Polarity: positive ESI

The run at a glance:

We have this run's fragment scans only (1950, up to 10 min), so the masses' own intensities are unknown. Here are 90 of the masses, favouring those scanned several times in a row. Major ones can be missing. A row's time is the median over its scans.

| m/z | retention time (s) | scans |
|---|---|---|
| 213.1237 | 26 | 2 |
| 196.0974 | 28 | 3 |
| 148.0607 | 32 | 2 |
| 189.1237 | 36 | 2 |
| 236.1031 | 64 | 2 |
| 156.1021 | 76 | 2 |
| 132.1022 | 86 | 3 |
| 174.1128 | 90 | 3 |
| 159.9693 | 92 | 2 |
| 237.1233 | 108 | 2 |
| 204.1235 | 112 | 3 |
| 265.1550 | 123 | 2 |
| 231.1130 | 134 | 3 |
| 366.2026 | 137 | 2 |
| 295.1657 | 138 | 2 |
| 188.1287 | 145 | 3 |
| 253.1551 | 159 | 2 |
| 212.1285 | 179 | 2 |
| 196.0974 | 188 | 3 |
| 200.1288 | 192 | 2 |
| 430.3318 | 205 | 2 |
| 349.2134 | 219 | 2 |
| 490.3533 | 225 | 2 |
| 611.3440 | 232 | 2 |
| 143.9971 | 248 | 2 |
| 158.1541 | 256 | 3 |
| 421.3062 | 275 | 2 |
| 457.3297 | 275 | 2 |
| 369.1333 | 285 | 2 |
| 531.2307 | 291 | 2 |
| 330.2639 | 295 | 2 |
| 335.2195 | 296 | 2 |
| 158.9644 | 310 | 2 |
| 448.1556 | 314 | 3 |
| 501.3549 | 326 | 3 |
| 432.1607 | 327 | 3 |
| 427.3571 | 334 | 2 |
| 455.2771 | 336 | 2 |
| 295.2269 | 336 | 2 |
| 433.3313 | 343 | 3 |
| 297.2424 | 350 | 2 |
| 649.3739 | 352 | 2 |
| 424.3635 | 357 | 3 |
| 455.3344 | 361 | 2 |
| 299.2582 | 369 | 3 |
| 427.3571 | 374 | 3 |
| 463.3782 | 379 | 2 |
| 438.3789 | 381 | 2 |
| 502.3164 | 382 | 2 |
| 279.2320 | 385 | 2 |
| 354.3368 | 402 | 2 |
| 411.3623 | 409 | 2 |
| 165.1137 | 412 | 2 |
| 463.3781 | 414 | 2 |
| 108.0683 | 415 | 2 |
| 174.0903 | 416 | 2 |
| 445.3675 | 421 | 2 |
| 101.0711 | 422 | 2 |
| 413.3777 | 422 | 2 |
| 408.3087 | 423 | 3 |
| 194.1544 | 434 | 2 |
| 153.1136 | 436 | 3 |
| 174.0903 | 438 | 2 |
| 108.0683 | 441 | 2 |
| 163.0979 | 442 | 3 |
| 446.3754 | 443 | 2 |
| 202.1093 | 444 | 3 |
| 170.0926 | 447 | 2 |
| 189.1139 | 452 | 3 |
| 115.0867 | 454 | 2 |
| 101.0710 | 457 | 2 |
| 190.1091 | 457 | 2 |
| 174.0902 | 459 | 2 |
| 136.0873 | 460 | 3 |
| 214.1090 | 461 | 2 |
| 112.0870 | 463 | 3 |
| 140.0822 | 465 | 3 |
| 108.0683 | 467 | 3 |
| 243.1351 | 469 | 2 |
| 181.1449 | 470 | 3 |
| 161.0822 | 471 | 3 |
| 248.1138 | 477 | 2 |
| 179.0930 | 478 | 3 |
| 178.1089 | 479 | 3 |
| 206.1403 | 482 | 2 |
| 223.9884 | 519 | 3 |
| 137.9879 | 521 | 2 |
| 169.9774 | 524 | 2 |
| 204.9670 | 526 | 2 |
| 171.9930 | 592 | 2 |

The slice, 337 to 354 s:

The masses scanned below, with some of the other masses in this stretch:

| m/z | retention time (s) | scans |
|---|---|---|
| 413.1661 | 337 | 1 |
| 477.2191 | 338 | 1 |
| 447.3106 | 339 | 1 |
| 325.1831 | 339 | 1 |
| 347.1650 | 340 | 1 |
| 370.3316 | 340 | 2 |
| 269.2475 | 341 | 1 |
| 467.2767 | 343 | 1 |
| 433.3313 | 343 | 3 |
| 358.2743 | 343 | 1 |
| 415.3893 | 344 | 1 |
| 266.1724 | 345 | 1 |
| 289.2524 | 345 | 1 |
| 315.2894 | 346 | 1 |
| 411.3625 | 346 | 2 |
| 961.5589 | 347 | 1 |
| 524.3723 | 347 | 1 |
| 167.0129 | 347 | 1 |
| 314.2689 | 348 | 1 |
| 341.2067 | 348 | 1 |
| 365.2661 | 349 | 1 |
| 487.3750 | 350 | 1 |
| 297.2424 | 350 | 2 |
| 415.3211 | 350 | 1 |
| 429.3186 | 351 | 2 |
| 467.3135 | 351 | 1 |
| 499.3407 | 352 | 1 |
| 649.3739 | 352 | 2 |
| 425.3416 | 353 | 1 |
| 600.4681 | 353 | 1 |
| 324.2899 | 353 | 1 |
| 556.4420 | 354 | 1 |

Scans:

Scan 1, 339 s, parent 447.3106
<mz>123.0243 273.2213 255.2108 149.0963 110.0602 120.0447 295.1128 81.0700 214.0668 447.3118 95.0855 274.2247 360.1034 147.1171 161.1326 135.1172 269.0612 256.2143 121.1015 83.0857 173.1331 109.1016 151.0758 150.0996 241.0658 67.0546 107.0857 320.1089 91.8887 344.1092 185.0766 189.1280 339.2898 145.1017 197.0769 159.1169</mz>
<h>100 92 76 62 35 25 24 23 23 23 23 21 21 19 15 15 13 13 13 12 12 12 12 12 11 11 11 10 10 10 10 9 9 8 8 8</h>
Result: Ion C27H43O5+, likely [M+H]+ of C27H42O5; structure open.
Structure candidates for C27H42O5 [M+H]+, most likely first: 7% CC1COC2(OC3CC4C5CCC6CC(O)CCC6(C)C5CCC4(C)C3C2C)C(O)C1=O | 4% CC1C2C(CC3C4CCC5CC(O)CCC5(C)C4CCC32C)OC12CCC(C(=O)O)CO2 (in silico) | 89% other
Peak assignments: 67.0546 C5H7+ | 81.0700 C6H9+ | 83.0857 C6H11+ | 95.0855 C7H11+ | 107.0857 C8H11+ | 109.1016 C8H13+ | 121.1015 C9H13+ | 135.1172 C10H15+ | 145.1017 C11H13+ | 147.1171 C11H15+ | 149.0963 C10H13O+ | 151.0758 C9H11O2+ | 159.1169 C12H15+ | 161.1326 C12H17+ | 173.1331 C13H17+ | 189.1280 C13H17O+ | 255.2108 C19H27+ | 273.2213 C19H29O+ | 339.2898 C21H39O3+ | 447.3118 precursor

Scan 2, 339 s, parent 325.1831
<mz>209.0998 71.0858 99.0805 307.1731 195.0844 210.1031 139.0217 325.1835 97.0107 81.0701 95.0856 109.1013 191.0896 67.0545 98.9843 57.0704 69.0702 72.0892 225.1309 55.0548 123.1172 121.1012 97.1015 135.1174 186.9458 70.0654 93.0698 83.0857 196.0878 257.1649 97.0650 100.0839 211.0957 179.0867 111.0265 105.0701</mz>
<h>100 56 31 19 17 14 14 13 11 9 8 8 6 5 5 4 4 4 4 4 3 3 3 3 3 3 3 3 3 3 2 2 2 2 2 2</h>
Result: Ion C18H29O3S+, likely [M+H]+ of C18H28O3S; structure open.
Structure candidates for C18H28O3S [M+H]+, most likely first: 13% CCCCCC(=O)c1ccc(CCCCCCCC(=O)O)s1 (in silico) | 87% other
Peak assignments: 57.0704 C4H9+ | 67.0545 C5H7+ | 69.0702 C5H9+ | 71.0858 C5H11+ | 81.0701 C6H9+ | 95.0856 C7H11+ | 97.0107 C5H5S+ | 99.0805 C6H11O+ | 109.1013 C8H13+ | 139.0217 C7H7OS+ | 191.0896 C12H15S+ | 195.0844 C11H15OS+ | 209.0998 C12H17OS+ | 307.1731 C18H27O2S+ (H2O lost) | 325.1835 precursor

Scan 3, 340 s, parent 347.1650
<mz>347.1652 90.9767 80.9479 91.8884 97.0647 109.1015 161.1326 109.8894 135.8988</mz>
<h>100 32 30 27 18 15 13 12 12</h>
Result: Comes out with scan 2, and together they fit one molecule, C18H28O3S, as [M+H]+ there and [M+Na]+ here. So this ion is probably C18H28NaO3S+.

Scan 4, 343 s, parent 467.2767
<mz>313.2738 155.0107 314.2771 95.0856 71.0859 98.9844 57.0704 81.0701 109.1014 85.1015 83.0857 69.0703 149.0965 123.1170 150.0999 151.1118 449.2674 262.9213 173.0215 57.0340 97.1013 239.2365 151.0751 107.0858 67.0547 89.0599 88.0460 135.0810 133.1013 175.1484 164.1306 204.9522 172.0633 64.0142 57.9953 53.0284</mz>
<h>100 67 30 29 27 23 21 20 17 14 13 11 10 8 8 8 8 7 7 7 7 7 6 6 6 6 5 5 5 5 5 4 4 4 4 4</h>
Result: Tentative composition C22H44O8P+.
Peak assignments: 57.0340 C3H5O+ | 57.0704 C4H9+ | 67.0547 C5H7+ | 69.0703 C5H9+ | 71.0859 C5H11+ | 81.0701 C6H9+ | 83.0857 C6H11+ | 85.1015 C6H13+ | 89.0599 C4H9O2+ | 95.0856 C7H11+ | 97.1013 C7H13+ | 98.9844 H4O4P+ | 107.0858 C8H11+ | 109.1014 C8H13+ | 123.1170 C9H15+ | 133.1013 C10H13+ | 135.0810 C9H11O+ | 149.0965 C10H13O+ | 151.0751 C9H11O2+ | 151.1118 C10H15O+ | 155.0107 C3H8O5P+ | 173.0215 C3H10O6P+ | 175.1484 C13H19+ | 239.2365 C16H31O+ | 313.2738 C19H37O3+ | 449.2674 C22H42O7P+ (H2O lost)

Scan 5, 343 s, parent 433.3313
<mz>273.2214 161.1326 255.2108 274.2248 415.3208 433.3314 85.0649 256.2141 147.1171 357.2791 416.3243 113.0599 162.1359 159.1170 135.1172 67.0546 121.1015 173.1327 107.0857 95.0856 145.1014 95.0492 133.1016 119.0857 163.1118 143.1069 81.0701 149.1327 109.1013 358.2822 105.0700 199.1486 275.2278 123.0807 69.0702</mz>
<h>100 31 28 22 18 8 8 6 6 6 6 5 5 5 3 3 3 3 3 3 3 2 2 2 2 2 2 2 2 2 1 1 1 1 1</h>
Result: [M+H]+ of C27H44O4; a weak lead is Barbourgenin, CC1C2C(CC3C4CCC5CC(O)CCC5(C)C4CCC32C)OC12CCC(CO)CO2 or something close to it.
Peak assignments: 85.0649 C5H9O+ | 113.0599 C6H9O2+ | 147.1171 C11H15+ | 159.1170 C12H15+ | 161.1326 C12H17+ | 255.2108 C19H27+ | 273.2214 C19H29O+ | 357.2791 C24H37O2+ (C3H8O2 lost) | 415.3208 C27H43O3+ (H2O lost) | 433.3314 precursor

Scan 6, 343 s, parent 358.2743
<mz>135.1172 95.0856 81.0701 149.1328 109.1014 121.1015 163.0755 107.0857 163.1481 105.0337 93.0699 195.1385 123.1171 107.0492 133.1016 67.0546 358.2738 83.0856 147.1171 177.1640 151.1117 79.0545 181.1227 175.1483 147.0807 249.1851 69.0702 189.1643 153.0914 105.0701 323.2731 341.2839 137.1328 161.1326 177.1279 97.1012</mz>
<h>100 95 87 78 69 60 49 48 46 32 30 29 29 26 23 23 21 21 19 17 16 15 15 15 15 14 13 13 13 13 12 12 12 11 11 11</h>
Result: Ion formula C23H36NO2+; adduct and structure open.
Peak assignments: 67.0546 C5H7+ | 69.0702 C5H9+ | 79.0545 C6H7+ | 81.0701 C6H9+ | 83.0856 C6H11+ | 93.0699 C7H9+ | 95.0856 C7H11+ | 97.1012 C7H13+ | 105.0337 C7H5O+ | 105.0701 C8H9+ | 107.0492 C7H7O+ | 107.0857 C8H11+ | 109.1014 C8H13+ | 121.1015 C9H13+ | 123.1171 C9H15+ | 133.1016 C10H13+ | 135.1172 C10H15+ | 137.1328 C10H17+ | 147.0807 C10H11O+ | 147.1171 C11H15+ | 149.1328 C11H17+ | 151.1117 C10H15O+ | 153.0914 C9H13O2+ | 161.1326 C12H17+ | 163.0755 C10H11O2+ | 163.1481 C12H19+ | 175.1483 C13H19+ | 177.1279 C12H17O+ | 177.1640 C13H21+ | 181.1227 C11H17O2+ | 189.1643 C14H21+ | 195.1385 C12H19O2+ | 249.1851 C16H25O2+ | 358.2738 precursor

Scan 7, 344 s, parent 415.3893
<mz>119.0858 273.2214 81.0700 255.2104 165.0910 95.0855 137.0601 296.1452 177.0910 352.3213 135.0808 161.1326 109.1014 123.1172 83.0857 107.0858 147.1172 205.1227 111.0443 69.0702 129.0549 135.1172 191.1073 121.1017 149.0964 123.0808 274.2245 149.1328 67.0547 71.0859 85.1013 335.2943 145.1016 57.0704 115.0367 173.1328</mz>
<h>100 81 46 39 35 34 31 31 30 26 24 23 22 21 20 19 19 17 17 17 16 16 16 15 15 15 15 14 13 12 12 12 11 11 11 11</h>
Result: Fragments with one fitting formula: 173.1328 C13H17+, 161.1326 C12H17+, 149.1328 C11H17+, 149.0964 C10H13O+, 147.1172 C11H15+, 145.1016 C11H13+, 137.0601 C8H9O2+, 135.1172 C10H15+, 135.0808 C9H11O+, 129.0549 C6H9O3+, 123.1172 C9H15+, 123.0808 C8H11O+, 121.1017 C9H13+, 119.0858 C9H11+, 111.0443 C6H7O2+, 109.1014 C8H13+, 107.0858 C8H11+, 95.0855 C7H11+, 85.1013 C6H13+, 83.0857 C6H11+, 81.0700 C6H9+, 71.0859 C5H11+, 69.0702 C5H9+, 67.0547 C5H7+, 57.0704 C4H9+.

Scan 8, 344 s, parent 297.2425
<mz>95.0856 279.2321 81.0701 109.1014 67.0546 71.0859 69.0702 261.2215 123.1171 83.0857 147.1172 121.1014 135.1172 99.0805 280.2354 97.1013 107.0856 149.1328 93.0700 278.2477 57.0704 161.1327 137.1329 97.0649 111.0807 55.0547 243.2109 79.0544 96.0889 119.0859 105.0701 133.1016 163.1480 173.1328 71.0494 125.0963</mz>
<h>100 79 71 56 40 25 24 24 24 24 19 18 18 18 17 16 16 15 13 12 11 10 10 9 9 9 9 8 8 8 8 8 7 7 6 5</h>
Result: A weak lead: FA 18:1;O2, C18H34O4, [M+H-H2O]+.
Peak assignments: 55.0547 C4H7+ | 57.0704 C4H9+ | 67.0546 C5H7+ | 69.0702 C5H9+ | 71.0494 C4H7O+ | 71.0859 C5H11+ | 79.0544 C6H7+ | 81.0701 C6H9+ | 83.0857 C6H11+ | 93.0700 C7H9+ | 95.0856 C7H11+ | 97.0649 C6H9O+ | 97.1013 C7H13+ | 99.0805 C6H11O+ | 105.0701 C8H9+ | 107.0856 C8H11+ | 109.1014 C8H13+ | 111.0807 C7H11O+ | 119.0859 C9H11+ | 121.1014 C9H13+ | 123.1171 C9H15+ | 125.0963 C8H13O+ | 133.1016 C10H13+ | 135.1172 C10H15+ | 137.1329 C10H17+ | 147.1172 C11H15+ | 149.1328 C11H17+ | 161.1327 C12H17+ | 163.1480 C12H19+ | 243.2109 C18H27+ (3 H2O lost) | 261.2215 C18H29O+ (2 H2O lost) | 279.2321 C18H31O2+ (H2O lost)

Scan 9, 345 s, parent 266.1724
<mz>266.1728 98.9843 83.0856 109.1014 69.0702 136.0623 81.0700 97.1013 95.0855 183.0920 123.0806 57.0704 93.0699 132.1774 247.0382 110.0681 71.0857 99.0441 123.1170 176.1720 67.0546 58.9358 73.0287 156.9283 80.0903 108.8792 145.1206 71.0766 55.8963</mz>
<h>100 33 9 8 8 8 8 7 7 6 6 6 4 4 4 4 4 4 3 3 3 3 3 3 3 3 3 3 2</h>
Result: Ion C13H25NNaO3+, likely [M+Na]+ of C13H25NO3; structure open. This ion alone may not settle the call.
Peak assignments: 57.0704 C4H9+ | 67.0546 C5H7+ | 69.0702 C5H9+ | 71.0857 C5H11+ | 73.0287 C3H5O2+ | 81.0700 C6H9+ | 83.0856 C6H11+ | 93.0699 C7H9+ | 95.0855 C7H11+ | 97.1013 C7H13+ | 99.0441 C5H7O2+ | 109.1014 C8H13+ | 123.0806 C8H11O+ | 123.1170 C9H15+ | 266.1728 precursor

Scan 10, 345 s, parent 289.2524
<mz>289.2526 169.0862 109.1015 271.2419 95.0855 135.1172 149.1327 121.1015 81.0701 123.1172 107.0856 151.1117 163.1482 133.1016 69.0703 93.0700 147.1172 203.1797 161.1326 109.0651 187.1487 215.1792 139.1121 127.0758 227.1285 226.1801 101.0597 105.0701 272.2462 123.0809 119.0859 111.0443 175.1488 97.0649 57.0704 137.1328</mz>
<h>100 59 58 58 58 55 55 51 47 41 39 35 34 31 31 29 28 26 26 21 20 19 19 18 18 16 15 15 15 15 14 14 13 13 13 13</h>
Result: Ion formula C20H33O+; adduct and structure open.
Peak assignments: 57.0704 C4H9+ | 69.0703 C5H9+ | 81.0701 C6H9+ | 93.0700 C7H9+ | 95.0855 C7H11+ | 97.0649 C6H9O+ | 105.0701 C8H9+ | 107.0856 C8H11+ | 109.0651 C7H9O+ | 109.1015 C8H13+ | 119.0859 C9H11+ | 121.1015 C9H13+ | 123.0809 C8H11O+ | 123.1172 C9H15+ | 133.1016 C10H13+ | 135.1172 C10H15+ | 137.1328 C10H17+ | 139.1121 C9H15O+ | 147.1172 C11H15+ | 149.1327 C11H17+ | 151.1117 C10H15O+ | 161.1326 C12H17+ | 163.1482 C12H19+ | 175.1488 C13H19+ | 187.1487 C14H19+ | 203.1797 C15H23+ (C5H10O lost) | 215.1792 C16H23+ (C4H10O lost) | 271.2419 C20H31+ (H2O lost) | 289.2526 precursor

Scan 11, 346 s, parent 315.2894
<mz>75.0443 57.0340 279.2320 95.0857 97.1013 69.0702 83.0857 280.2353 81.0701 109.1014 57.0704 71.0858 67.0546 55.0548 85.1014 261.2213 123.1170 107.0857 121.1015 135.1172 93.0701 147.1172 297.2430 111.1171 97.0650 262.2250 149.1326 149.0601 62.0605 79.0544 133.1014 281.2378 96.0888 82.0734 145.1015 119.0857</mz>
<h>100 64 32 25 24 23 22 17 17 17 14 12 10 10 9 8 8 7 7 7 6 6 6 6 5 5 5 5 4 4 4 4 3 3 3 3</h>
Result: Ion C19H39O3+, likely [M+H]+ of C19H38O3; structure open.
Peak assignments: 55.0548 C4H7+ | 57.0340 C3H5O+ | 57.0704 C4H9+ | 67.0546 C5H7+ | 69.0702 C5H9+ | 71.0858 C5H11+ | 75.0443 C3H7O2+ | 79.0544 C6H7+ | 81.0701 C6H9+ | 83.0857 C6H11+ | 85.1014 C6H13+ | 93.0701 C7H9+ | 95.0857 C7H11+ | 97.0650 C6H9O+ | 97.1013 C7H13+ | 107.0857 C8H11+ | 109.1014 C8H13+ | 111.1171 C8H15+ | 121.1015 C9H13+ | 123.1170 C9H15+ | 133.1014 C10H13+ | 135.1172 C10H15+ | 147.1172 C11H15+ | 149.1326 C11H17+

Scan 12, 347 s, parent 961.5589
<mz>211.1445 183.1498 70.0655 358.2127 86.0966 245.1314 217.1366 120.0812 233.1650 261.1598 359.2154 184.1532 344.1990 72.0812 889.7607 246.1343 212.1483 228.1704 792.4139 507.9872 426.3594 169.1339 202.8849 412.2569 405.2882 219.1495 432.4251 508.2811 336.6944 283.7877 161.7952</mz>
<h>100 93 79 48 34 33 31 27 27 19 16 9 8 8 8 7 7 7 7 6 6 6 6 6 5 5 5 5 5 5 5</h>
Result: Ion C51H77N8O8S+, likely [M+H]+ of C51H76N8O8S; structure open. Likely class: Carboxylic acids and derivatives.
Peak assignments: 70.0655 C4H8N+ | 72.0812 C4H10N+ | 86.0966 C5H12N+ | 120.0812 C8H10N+ | 169.1339 C9H17N2O+ | 183.1498 C10H19N2O+ | 217.1366 C10H21N2OS+ | 219.1495 C13H19N2O+ | 228.1704 C11H22N3O2+ | 233.1650 C14H21N2O+ | 261.1598 C15H21N2O2+ | 412.2569 C19H34N5O5+ | 792.4139 C41H58N7O7S+

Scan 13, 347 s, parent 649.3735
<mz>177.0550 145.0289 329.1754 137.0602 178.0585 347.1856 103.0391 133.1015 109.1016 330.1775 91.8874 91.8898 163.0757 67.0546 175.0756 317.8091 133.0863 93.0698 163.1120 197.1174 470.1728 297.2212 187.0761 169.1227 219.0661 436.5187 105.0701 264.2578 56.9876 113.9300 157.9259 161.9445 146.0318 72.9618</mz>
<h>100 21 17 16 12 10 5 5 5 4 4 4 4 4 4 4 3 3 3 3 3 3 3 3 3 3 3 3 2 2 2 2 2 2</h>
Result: Tentative composition C39H53O8+.
Peak assignments: 103.0391 C4H7O3+ | 109.1016 C8H13+ | 133.1015 C10H13+ | 137.0602 C8H9O2+ | 145.0289 C9H5O2+ | 177.0550 C10H9O3+ | 329.1754 C20H25O4+ | 347.1856 C20H27O5+

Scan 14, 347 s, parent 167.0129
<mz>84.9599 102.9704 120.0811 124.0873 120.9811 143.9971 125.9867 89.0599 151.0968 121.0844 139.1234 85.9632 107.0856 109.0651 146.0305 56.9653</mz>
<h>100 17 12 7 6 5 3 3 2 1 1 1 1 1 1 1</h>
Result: Probably not a sample metabolite as such: calcium adduct ion, CaC5H7N2O2+.

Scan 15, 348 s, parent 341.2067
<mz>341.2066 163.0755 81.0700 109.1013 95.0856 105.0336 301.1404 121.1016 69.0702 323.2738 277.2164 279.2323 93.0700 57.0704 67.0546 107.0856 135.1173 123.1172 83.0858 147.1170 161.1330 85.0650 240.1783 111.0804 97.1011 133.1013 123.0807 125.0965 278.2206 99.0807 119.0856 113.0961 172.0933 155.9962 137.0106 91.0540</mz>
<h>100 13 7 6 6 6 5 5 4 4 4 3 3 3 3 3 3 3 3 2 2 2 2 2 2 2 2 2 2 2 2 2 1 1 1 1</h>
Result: Fragments with one fitting formula: 161.1330 C12H17+, 147.1170 C11H15+, 135.1173 C10H15+, 133.1013 C10H13+, 125.0965 C8H13O+, 123.1172 C9H15+, 123.0807 C8H11O+, 121.1016 C9H13+, 119.0856 C9H11+, 113.0961 C7H13O+, 111.0804 C7H11O+, 109.1013 C8H13+, 107.0856 C8H11+, 99.0807 C6H11O+, 97.1011 C7H13+, 95.0856 C7H11+, 93.0700 C7H9+, 91.0540 C7H7+, 85.0650 C5H9O+, 83.0858 C6H11+, 81.0700 C6H9+, 69.0702 C5H9+, 67.0546 C5H7+, 57.0704 C4H9+. Formula candidates: C17H29N2O5+, score 0.17.

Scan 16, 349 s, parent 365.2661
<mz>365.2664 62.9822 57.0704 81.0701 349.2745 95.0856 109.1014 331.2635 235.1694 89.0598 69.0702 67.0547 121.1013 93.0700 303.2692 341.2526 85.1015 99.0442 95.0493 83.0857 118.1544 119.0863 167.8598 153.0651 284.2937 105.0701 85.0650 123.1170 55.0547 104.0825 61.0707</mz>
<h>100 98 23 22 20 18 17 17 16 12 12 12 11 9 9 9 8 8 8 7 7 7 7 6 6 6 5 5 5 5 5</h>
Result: Tentative composition C20H38NaO4+. A better scan would help confirm this.

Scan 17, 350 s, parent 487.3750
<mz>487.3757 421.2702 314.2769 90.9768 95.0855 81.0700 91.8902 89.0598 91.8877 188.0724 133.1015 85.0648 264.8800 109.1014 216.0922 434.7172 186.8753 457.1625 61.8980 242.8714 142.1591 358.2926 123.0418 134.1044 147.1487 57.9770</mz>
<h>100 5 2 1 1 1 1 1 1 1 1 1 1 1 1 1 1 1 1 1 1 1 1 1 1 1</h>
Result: Tentative composition C26H51N2O6+. This ion alone may not settle the call.

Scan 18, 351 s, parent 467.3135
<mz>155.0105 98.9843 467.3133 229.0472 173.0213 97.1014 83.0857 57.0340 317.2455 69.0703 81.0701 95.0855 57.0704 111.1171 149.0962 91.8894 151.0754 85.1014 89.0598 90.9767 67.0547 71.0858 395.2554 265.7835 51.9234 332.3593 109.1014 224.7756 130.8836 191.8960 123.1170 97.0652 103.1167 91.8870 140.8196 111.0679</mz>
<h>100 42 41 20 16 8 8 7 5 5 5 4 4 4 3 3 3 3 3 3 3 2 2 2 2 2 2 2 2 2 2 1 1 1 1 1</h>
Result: A weak lead: LPA 20:0, C23H47O7P, [M+H]+.
Peak assignments: 57.0340 C3H5O+ | 69.0703 C5H9+ | 81.0701 C6H9+ | 83.0857 C6H11+ | 95.0855 C7H11+ | 97.1014 C7H13+ | 98.9843 H4O4P+ | 155.0105 C3H8O5P+ | 173.0213 C3H10O6P+ | 229.0472 C6H14O7P+ | 467.3133 precursor

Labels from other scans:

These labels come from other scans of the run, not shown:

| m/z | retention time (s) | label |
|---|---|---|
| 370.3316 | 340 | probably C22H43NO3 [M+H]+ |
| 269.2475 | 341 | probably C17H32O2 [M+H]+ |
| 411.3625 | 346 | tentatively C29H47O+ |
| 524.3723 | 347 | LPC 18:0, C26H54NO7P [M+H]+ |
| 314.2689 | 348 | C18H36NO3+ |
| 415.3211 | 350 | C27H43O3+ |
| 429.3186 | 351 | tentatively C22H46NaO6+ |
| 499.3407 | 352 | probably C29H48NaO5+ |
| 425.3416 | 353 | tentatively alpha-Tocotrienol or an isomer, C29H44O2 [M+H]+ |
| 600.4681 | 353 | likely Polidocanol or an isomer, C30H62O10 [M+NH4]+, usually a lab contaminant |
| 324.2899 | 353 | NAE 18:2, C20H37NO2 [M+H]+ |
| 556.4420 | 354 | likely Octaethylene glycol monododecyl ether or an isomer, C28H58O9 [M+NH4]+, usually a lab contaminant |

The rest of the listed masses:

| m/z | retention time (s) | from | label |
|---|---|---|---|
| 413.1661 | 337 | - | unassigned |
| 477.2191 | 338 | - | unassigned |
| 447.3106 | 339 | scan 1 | probably C27H42O5 [M+H]+ |
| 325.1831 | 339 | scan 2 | probably C18H28O3S [M+H]+ |
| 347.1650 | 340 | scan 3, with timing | probably [M+Na]+ of the molecule that gives 325.1831 (C18H28O3S) |
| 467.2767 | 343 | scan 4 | tentatively C22H44O8P+ |
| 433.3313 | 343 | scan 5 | tentatively Barbourgenin or an isomer, C27H44O4 [M+H]+ |
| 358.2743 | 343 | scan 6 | C23H36NO2+ |
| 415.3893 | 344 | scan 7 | unassigned |
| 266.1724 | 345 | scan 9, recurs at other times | probably C13H25NO3 [M+Na]+ (perhaps background, or a peak's tail) |
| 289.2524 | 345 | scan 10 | C20H33O+ |
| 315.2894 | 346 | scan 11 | probably C19H38O3 [M+H]+ |
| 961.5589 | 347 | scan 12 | probably C51H76N8O8S [M+H]+ |
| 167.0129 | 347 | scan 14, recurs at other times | probably a calcium adduct ion (perhaps background, or a peak's tail) |
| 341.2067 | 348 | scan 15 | unassigned |
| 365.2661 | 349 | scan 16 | tentatively C20H38NaO4+ |
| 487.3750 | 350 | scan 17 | tentatively C26H51N2O6+ |
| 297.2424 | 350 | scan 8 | tentatively FA 18:1;O2, C18H34O4 [M+H-H2O]+ |
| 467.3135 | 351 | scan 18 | tentatively LPA 20:0, C23H47O7P [M+H]+ |
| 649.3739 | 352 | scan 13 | tentatively C39H53O8+ |

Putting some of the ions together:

- At 339 s, 2 masses probably come from one molecule, C18H28O3S: 325.1831 [M+H]+ and 347.1650 [M+Na]+.